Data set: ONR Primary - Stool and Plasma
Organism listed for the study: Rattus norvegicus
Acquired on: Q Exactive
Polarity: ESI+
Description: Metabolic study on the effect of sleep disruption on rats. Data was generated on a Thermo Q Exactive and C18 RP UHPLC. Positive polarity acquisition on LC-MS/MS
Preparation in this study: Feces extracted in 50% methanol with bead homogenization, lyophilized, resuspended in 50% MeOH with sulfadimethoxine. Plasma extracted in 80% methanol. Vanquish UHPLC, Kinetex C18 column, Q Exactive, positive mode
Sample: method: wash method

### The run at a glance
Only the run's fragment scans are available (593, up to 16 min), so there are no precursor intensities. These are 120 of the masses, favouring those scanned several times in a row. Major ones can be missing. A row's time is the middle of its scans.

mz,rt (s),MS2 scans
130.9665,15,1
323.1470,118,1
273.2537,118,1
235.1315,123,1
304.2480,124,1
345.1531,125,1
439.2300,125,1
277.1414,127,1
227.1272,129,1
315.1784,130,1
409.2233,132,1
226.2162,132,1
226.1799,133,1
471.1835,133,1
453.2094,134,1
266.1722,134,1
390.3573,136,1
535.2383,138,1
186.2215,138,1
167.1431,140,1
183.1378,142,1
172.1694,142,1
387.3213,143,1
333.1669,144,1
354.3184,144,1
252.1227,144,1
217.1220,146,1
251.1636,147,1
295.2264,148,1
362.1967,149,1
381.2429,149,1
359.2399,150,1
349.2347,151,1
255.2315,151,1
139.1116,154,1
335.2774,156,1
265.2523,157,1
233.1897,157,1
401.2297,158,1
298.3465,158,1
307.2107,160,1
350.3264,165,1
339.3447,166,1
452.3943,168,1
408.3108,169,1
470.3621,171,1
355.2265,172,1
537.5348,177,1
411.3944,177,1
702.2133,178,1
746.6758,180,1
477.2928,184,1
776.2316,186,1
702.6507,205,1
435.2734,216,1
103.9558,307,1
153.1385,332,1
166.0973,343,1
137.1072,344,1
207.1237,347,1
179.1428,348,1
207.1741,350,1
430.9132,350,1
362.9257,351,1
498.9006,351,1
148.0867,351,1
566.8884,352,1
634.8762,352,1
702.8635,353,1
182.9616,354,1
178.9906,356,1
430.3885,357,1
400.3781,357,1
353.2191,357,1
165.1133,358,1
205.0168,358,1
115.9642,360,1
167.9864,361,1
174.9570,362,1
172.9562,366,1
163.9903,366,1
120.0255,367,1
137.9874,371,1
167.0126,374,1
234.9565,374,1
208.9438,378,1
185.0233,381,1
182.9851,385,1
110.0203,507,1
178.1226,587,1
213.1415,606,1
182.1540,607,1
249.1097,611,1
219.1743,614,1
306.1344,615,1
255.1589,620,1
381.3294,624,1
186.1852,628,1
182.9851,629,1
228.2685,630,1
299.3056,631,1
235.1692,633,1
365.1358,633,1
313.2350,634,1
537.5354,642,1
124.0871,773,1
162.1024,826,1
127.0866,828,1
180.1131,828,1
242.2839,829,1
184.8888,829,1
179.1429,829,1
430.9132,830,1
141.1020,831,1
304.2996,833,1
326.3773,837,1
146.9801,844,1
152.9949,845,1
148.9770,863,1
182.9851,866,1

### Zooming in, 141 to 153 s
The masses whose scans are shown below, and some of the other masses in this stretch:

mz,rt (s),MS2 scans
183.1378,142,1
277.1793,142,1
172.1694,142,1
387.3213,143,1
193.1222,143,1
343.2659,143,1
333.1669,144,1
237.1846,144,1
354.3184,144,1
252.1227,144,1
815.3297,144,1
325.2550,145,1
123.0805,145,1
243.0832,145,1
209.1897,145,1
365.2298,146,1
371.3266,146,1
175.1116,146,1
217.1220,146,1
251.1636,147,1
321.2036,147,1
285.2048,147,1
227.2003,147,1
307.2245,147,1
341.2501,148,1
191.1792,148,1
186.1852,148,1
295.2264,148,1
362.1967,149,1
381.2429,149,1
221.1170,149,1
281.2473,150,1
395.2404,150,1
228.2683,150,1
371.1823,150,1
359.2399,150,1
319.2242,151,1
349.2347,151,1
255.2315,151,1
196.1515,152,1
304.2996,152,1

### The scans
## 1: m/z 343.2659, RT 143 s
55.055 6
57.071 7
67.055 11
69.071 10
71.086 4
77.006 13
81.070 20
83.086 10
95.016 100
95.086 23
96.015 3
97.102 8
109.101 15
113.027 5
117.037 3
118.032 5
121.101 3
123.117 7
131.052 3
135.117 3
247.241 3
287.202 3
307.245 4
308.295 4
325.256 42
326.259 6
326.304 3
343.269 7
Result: Likely formula C20H38O2S ([M+H]+, ion C20H39O2S+). Confidence 0.74.
Chance of each structure for C20H38O2S [M+H]+: 0.18 CCCCCC=CCC=CCCCCCCCCS(=O)CCO (in silico) | 0.82 not listed
Peak assignments: 55.055: C4H7+ | 57.071: C4H9+ | 67.055: C5H7+ | 69.071: C5H9+ | 71.086: C5H11+ | 77.006: C2H5OS+ | 81.070: C6H9+ | 83.086: C6H11+ | 95.016: C2H7O2S+ | 95.086: C7H11+ | 97.102: C7H13+ | 109.101: C8H13+ | 123.117: C9H15+ | 343.269: C20H39O2S+ precursor

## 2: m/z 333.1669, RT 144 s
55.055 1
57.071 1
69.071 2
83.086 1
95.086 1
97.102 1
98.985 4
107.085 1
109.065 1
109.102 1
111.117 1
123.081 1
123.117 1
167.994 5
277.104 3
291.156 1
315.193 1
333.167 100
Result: Tentative composition C17H26NaO5+. This scan alone may not settle the call. Confidence 0.77.
Peak assignments: 55.055: C4H7+ | 57.071: C4H9+ | 69.071: C5H9+ | 83.086: C6H11+ | 95.086: C7H11+ | 97.102: C7H13+ | 107.085: C8H11+ | 109.065: C7H9O+ | 109.102: C8H13+ | 111.117: C8H15+ | 123.081: C8H11O+ | 123.117: C9H15+ | 277.104: C13H18NaO5+ | 333.167: C17H26NaO5+ precursor

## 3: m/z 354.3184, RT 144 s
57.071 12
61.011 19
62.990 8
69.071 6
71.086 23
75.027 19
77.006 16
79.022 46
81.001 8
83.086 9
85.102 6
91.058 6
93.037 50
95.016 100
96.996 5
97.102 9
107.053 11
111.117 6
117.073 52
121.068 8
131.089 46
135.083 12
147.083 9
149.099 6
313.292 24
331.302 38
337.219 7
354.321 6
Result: Low-mass fragments fit 111.117 C8H15+, 97.102 C7H13+, 85.102 C6H13+, 83.086 C6H11+, 71.086 C5H11+. No confident formula. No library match.

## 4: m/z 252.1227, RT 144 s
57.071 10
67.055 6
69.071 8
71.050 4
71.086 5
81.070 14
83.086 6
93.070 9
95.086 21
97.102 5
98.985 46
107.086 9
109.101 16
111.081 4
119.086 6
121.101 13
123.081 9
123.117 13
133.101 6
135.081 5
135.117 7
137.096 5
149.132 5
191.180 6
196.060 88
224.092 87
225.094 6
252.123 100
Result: Likely formula C13H17NO4 ([M+H]+, ion C13H18NO4+). Confidence 0.89. Likely class: Pyridines and derivatives.
Chance of each structure for C13H17NO4 [M+H]+: 0.48 CCOC(=O)c1cc(C(=O)OCC)c(C)nc1C | 0.07 diethyl 2-ethylpyridine-3,5-dicarboxylate, CCOC(=O)c1cnc(CC)c(C(=O)OCC)c1 | 0.45 not listed
Peak assignments: 57.071: C4H9+ | 67.055: C5H7+ | 69.071: C5H9+ | 71.050: C4H7O+ | 71.086: C5H11+ | 81.070: C6H9+ | 83.086: C6H11+ | 93.070: C7H9+ | 95.086: C7H11+ | 97.102: C7H13+ | 107.086: C8H11+ | 109.101: C8H13+ | 111.081: C7H11O+ | 119.086: C9H11+ | 121.101: C9H13+ | 123.081: C8H11O+ | 123.117: C9H15+ | 133.101: C10H13+ | 135.081: C9H11O+ | 135.117: C10H15+ | 137.096: C9H13O+ | 149.132: C11H17+ | 196.060: C9H10NO4+ | 224.092: C11H14NO4+ | 252.123: C13H18NO4+ precursor

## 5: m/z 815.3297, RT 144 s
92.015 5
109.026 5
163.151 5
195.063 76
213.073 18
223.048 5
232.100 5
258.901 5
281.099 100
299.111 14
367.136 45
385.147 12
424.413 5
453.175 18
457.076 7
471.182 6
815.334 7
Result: [M+Na]+ of C36H56O19, probably CC(O)CC(=O)OC(C)CC(=O)OC(C)CC(=O)OC(C)CC(=O)OC(C)CC(=O)OC(C)CC(=O)OC(C)CC(=O)OC(C)CC(=O)OC(C)CC(=O)O. Confidence 0.76. Likely class: Carboxylic acids and derivatives.
Chance of each structure for C36H56O19 [M+Na]+: 0.76 CC(O)CC(=O)OC(C)CC(=O)OC(C)CC(=O)OC(C)CC(=O)OC(C)CC(=O)OC(C)CC(=O)OC(C)CC(=O)OC(C)CC(=O)OC(C)CC(=O)O | 0.24 not listed
Peak assignments: 109.026: C4H6NaO2+ | 195.063: C8H12NaO4+ | 213.073: C8H14NaO5+ | 281.099: C12H18NaO6+ | 299.111: C12H20NaO7+ | 385.147: C16H26NaO9+ | 453.175: C20H30NaO10+ | 815.334: C36H56NaO19+ precursor

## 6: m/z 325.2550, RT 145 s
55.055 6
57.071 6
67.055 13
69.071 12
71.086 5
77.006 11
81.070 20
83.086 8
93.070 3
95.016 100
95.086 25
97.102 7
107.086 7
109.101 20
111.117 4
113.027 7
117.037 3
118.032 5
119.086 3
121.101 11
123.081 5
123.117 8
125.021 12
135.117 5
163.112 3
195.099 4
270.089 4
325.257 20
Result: Appears at about the same time as scan 1, and the two masses fit one molecule, C20H38O2S, as [M+H]+ there and [M+H-H2O]+ here. So this ion is probably C20H37OS+.

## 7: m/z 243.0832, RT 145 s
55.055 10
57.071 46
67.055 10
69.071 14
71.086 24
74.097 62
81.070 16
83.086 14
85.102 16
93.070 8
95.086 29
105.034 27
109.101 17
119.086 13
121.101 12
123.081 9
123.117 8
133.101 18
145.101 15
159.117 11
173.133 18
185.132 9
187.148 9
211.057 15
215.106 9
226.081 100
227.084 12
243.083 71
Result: Neutral losses: CH4O to 211.057. Low-mass fragments fit 119.086 C9H11+, 93.070 C7H9+, 85.102 C6H13+, 83.086 C6H11+, 81.070 C6H9+. No confident formula. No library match.

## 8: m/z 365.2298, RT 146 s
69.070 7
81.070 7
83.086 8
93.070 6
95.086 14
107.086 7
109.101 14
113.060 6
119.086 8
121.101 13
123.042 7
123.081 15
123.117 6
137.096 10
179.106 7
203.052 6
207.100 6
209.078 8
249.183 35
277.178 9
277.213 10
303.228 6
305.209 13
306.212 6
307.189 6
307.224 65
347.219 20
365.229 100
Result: Neutral losses: C2H4O2 to 305.209. Low-mass fragments fit 137.096 C9H13O+, 123.117 C9H15+, 123.081 C8H11O+, 121.101 C9H13+, 119.086 C9H11+, 113.060 C6H9O2+, 109.101 C8H13+, 107.086 C8H11+, 95.086 C7H11+, 93.070 C7H9+, 83.086 C6H11+, 81.070 C6H9+, 69.070 C5H9+. No confident formula. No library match.

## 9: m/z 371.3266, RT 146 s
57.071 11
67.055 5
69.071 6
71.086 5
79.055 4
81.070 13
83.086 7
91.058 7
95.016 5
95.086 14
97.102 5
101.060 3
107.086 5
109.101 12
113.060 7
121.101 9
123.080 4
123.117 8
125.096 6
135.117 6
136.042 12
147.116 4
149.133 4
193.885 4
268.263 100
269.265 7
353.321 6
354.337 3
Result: The ion is C21H43N2O3+. Confidence 0.92.
Peak assignments: 57.071: C4H9+ | 67.055: C5H7+ | 69.071: C5H9+ | 71.086: C5H11+ | 79.055: C6H7+ | 81.070: C6H9+ | 83.086: C6H11+ | 95.086: C7H11+ | 97.102: C7H13+ | 107.086: C8H11+ | 109.101: C8H13+ | 113.060: C6H9O2+ | 121.101: C9H13+ | 123.080: C8H11O+ | 123.117: C9H15+ | 125.096: C8H13O+ | 135.117: C10H15+ | 268.263: C17H34NO+

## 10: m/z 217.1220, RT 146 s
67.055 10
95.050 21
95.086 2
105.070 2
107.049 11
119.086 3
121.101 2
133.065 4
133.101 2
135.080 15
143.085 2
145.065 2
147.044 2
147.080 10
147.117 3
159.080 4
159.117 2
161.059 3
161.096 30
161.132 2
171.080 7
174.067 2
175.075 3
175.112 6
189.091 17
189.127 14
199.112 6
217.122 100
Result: The ion is C14H17O2+. Confidence 0.99.
Peak assignments: 67.055: C5H7+ | 95.050: C6H7O+ | 95.086: C7H11+ | 105.070: C8H9+ | 107.049: C7H7O+ | 119.086: C9H11+ | 121.101: C9H13+ | 133.065: C9H9O+ | 133.101: C10H13+ | 135.080: C9H11O+ | 143.085: C11H11+ | 145.065: C10H9O+ | 147.044: C9H7O2+ | 147.080: C10H11O+ | 147.117: C11H15+ | 159.080: C11H11O+ | 159.117: C12H15+ | 161.059: C10H9O2+ | 161.096: C11H13O+ | 161.132: C12H17+ | 171.080: C12H11O+ | 175.075: C11H11O2+ | 175.112: C12H15O+ | 189.091: C12H13O2+ | 189.127: C13H17O+ | 199.112: C14H15O+ | 217.122: C14H17O2+ precursor

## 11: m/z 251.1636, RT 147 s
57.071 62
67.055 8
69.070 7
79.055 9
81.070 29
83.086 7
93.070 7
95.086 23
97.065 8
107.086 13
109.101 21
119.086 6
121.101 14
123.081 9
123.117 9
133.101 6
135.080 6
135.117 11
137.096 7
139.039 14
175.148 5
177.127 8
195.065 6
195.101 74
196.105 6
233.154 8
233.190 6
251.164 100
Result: Likely formula C15H22O3 ([M+H]+, ion C15H23O3+). Confidence 0.97.
Chance of each structure for C15H22O3 [M+H]+: 0.15 3,5-Di-Tert-Butyl-4-Hydroxybenzoic Acid, CC(C)(C)c1cc(C(=O)O)cc(C(C)(C)C)c1O | 0.85 not listed
Peak assignments: 57.071: C4H9+ | 67.055: C5H7+ | 69.070: C5H9+ | 79.055: C6H7+ | 81.070: C6H9+ | 83.086: C6H11+ | 93.070: C7H9+ | 95.086: C7H11+ | 97.065: C6H9O+ | 107.086: C8H11+ | 109.101: C8H13+ | 119.086: C9H11+ | 121.101: C9H13+ | 123.081: C8H11O+ | 123.117: C9H15+ | 133.101: C10H13+ | 135.080: C9H11O+ | 135.117: C10H15+ | 137.096: C9H13O+ | 139.039: C7H7O3+ | 175.148: C13H19+ | 177.127: C12H17O+ | 195.101: C11H15O3+ | 233.154: C15H21O2+ | 251.164: C15H23O3+ precursor

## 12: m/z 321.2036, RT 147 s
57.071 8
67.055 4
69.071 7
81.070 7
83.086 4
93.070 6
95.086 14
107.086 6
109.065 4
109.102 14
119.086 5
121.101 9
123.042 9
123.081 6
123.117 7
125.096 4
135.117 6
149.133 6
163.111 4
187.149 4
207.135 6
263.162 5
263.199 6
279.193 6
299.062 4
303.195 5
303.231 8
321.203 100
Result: Tentative composition C17H30NaO4+. Confidence 0.59.
Peak assignments: 57.071: C4H9+ | 67.055: C5H7+ | 69.071: C5H9+ | 81.070: C6H9+ | 83.086: C6H11+ | 93.070: C7H9+ | 95.086: C7H11+ | 107.086: C8H11+ | 109.065: C7H9O+ | 109.102: C8H13+ | 119.086: C9H11+ | 121.101: C9H13+ | 123.042: C5H8NaO2+ | 123.081: C8H11O+ | 123.117: C9H15+ | 125.096: C8H13O+ | 135.117: C10H15+ | 149.133: C11H17+ | 163.111: C11H15O+ | 187.149: C14H19+ | 207.135: C11H20NaO2+ | 263.162: C14H24NaO3+ | 263.199: C15H28NaO2+ | 279.193: C15H28NaO3+ | 321.203: C17H30NaO4+ precursor

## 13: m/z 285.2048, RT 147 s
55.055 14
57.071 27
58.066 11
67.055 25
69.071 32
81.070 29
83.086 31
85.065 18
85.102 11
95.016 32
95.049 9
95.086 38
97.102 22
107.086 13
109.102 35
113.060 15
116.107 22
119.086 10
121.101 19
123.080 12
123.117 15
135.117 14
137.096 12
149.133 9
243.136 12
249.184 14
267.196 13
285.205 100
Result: Neutral losses: H2O to 267.196, 2 H2O to 249.184. Low-mass fragments fit 135.117 C10H15+, 123.117 C9H15+, 123.080 C8H11O+, 121.101 C9H13+, 113.060 C6H9O2+, 109.102 C8H13+, 107.086 C8H11+, 97.102 C7H13+, 95.086 C7H11+, 95.049 C6H7O+, 85.102 C6H13+, 85.065 C5H9O+, 83.086 C6H11+, 81.070 C6H9+. No confident formula. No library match.

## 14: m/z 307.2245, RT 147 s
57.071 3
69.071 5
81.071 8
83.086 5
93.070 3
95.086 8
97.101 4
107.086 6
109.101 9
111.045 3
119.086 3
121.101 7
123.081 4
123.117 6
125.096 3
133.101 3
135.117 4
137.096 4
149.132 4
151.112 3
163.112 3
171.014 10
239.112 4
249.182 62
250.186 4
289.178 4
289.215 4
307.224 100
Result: Low-mass fragments fit 123.117 C9H15+, 109.101 C8H13+, 107.086 C8H11+, 97.101 C7H13+, 95.086 C7H11+, 93.070 C7H9+, 83.086 C6H11+, 81.071 C6H9+, 69.071 C5H9+. No confident formula. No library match.

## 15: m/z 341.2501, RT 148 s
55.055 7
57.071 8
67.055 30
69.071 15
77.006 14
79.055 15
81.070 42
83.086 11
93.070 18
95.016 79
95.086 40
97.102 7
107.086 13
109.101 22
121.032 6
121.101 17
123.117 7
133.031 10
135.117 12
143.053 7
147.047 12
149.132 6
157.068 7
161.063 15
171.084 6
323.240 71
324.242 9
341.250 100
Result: Neutral losses: H2O to 323.240. Low-mass fragments fit 135.117 C10H15+, 123.117 C9H15+, 121.101 C9H13+, 109.101 C8H13+, 107.086 C8H11+, 97.102 C7H13+, 95.086 C7H11+, 93.070 C7H9+, 83.086 C6H11+, 81.070 C6H9+, 79.055 C6H7+. No confident formula. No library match.

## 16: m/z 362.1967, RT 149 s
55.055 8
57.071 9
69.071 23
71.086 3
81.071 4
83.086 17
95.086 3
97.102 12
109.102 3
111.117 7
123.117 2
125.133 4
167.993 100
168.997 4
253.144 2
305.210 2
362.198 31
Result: Low-mass fragments fit 111.117 C8H15+, 97.102 C7H13+, 83.086 C6H11+. Candidate ion formulas, none certain: C20H28NO5+ 0.28. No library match.

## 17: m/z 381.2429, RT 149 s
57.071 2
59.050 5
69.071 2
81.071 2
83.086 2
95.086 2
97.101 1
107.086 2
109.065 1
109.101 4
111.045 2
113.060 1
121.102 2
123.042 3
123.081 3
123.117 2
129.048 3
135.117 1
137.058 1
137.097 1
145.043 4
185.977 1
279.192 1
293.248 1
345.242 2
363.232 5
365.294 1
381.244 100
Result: Low-mass fragments fit 137.097 C9H13O+, 135.117 C10H15+, 123.117 C9H15+, 123.081 C8H11O+, 121.102 C9H13+, 113.060 C6H9O2+, 111.045 C6H7O2+, 109.101 C8H13+, 109.065 C7H9O+, 107.086 C8H11+, 97.101 C7H13+, 95.086 C7H11+, 83.086 C6H11+. No confident formula. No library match.

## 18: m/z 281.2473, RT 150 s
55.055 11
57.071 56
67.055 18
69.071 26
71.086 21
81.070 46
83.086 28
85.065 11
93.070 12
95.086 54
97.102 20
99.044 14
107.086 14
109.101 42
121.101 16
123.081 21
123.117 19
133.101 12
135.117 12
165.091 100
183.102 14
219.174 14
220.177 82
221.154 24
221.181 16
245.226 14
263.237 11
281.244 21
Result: Tentative composition C18H33O2+. This ion alone may not settle the call. Confidence 0.76.
Peak assignments: 55.055: C4H7+ | 57.071: C4H9+ | 67.055: C5H7+ | 69.071: C5H9+ | 71.086: C5H11+ | 81.070: C6H9+ | 83.086: C6H11+ | 85.065: C5H9O+ | 93.070: C7H9+ | 95.086: C7H11+ | 97.102: C7H13+ | 99.044: C5H7O2+ | 107.086: C8H11+ | 109.101: C8H13+ | 121.101: C9H13+ | 123.081: C8H11O+ | 123.117: C9H15+ | 133.101: C10H13+ | 135.117: C10H15+ | 219.174: C15H23O+ | 263.237: C18H31O+

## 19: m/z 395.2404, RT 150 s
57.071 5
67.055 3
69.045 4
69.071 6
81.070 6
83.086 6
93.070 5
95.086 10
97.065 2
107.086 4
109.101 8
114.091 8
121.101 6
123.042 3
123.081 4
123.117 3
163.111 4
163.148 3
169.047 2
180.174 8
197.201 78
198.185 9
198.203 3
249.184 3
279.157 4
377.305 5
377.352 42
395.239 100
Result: Low-mass fragments fit 123.081 C8H11O+, 121.101 C9H13+, 114.091 C6H12NO+, 109.101 C8H13+, 107.086 C8H11+, 95.086 C7H11+, 93.070 C7H9+, 83.086 C6H11+, 81.070 C6H9+. No confident formula. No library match.

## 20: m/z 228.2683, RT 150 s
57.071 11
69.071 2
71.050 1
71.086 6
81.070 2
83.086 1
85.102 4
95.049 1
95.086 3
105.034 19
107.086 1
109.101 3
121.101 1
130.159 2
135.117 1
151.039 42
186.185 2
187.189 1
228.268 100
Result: The ion is C15H34N+.

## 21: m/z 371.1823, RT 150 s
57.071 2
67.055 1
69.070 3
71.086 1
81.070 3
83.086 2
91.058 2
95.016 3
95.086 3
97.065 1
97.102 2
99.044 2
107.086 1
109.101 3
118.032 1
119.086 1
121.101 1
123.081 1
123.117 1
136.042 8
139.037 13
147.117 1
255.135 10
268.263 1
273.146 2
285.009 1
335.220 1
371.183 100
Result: Tentative composition C20H28NaO5+. Confidence 0.83.
Peak assignments: 57.071: C4H9+ | 67.055: C5H7+ | 69.070: C5H9+ | 71.086: C5H11+ | 81.070: C6H9+ | 83.086: C6H11+ | 95.086: C7H11+ | 97.065: C6H9O+ | 97.102: C7H13+ | 99.044: C5H7O2+ | 107.086: C8H11+ | 109.101: C8H13+ | 119.086: C9H11+ | 121.101: C9H13+ | 123.081: C8H11O+ | 123.117: C9H15+ | 139.037: C5H8NaO3+ | 147.117: C11H15+ | 273.146: C15H22NaO3+ | 371.183: C20H28NaO5+ precursor

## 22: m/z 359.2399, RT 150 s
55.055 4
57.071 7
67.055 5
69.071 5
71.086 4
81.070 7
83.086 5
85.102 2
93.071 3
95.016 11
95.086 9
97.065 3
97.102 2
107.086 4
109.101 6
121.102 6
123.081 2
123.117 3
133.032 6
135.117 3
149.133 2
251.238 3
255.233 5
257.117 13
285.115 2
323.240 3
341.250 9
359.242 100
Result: Low-mass fragments fit 149.133 C11H17+, 135.117 C10H15+, 123.117 C9H15+, 123.081 C8H11O+, 121.102 C9H13+, 109.101 C8H13+, 107.086 C8H11+, 97.102 C7H13+, 97.065 C6H9O+, 95.086 C7H11+, 93.071 C7H9+, 85.102 C6H13+, 81.070 C6H9+. No confident formula. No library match.

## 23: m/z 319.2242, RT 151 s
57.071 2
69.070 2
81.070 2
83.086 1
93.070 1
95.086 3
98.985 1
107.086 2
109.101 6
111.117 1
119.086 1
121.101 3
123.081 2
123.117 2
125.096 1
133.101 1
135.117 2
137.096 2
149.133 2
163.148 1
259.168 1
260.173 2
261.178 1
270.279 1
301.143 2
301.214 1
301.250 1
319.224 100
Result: Neutral losses: H2O to 301.214. Low-mass fragments fit 149.133 C11H17+, 135.117 C10H15+, 125.096 C8H13O+, 123.117 C9H15+, 123.081 C8H11O+, 119.086 C9H11+, 111.117 C8H15+, 109.101 C8H13+, 107.086 C8H11+, 95.086 C7H11+, 93.070 C7H9+, 83.086 C6H11+, 81.070 C6H9+, 69.070 C5H9+. No confident formula. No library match.

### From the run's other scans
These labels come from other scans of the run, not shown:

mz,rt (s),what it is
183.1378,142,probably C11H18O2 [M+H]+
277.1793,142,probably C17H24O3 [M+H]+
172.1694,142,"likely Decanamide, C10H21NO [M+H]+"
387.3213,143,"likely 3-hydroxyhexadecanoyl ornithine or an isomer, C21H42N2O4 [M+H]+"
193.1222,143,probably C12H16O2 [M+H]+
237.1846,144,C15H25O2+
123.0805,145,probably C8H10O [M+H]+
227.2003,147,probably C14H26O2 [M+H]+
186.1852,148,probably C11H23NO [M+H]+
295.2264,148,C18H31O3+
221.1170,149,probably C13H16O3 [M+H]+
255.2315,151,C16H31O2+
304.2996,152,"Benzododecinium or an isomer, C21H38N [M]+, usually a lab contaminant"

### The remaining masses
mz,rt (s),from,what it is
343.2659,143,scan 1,probably C20H38O2S [M+H]+
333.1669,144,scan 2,tentatively C17H26NaO5+
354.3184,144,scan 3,unlabelled
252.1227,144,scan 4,probably C13H17NO4 [M+H]+
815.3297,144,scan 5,"likely CC(O)CC(=O)OC(C)CC(=O)OC(C)CC(=O)OC(C)CC(=O)OC(C)CC(=O)OC(C)CC(=O)OC(C)CC(=O)OC(C)CC(=O)OC(C)CC(=O)O, C36H56O19 [M+Na]+, usually a lab contaminant"
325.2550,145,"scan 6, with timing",probably [M+H-H2O]+ of the molecule that gives 343.2659 (C20H38O2S)
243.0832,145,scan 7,unlabelled
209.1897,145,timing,probably [M+H-H2O]+ of the molecule that gives 227.2003 (C14H26O2)
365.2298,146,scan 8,unlabelled
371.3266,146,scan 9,C21H43N2O3+
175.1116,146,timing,probably [M+H-H2O]+ of the molecule that gives 193.1222 (C12H16O2)
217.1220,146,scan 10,C14H17O2+
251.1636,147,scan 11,probably C15H22O3 [M+H]+
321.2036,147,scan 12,tentatively C17H30NaO4+
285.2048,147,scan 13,unlabelled
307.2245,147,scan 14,unlabelled
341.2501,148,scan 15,unlabelled
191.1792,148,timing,probably [M+H-2H2O]+ of the molecule that gives 227.2003 (C14H26O2)
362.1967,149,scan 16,unlabelled
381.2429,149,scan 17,unlabelled
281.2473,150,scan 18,tentatively C18H33O2+
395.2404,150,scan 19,unlabelled
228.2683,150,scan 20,probably C15H34N+
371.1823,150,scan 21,tentatively C20H28NaO5+
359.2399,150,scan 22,unlabelled
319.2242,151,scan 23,unlabelled
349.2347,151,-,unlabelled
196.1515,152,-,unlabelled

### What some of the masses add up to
- At 143 s, 2 masses probably come from one molecule, C12H16O2: 193.1222 [M+H]+ and 175.1116 [M+H-H2O]+.
- At 143 s, 2 masses probably come from one molecule, C20H38O2S: 343.2659 [M+H]+ and 325.2550 [M+H-H2O]+.
- At 147 s, 3 masses probably come from one molecule, C14H26O2: 227.2003 [M+H]+, 209.1897 [M+H-H2O]+ and 191.1792 [M+H-2H2O]+.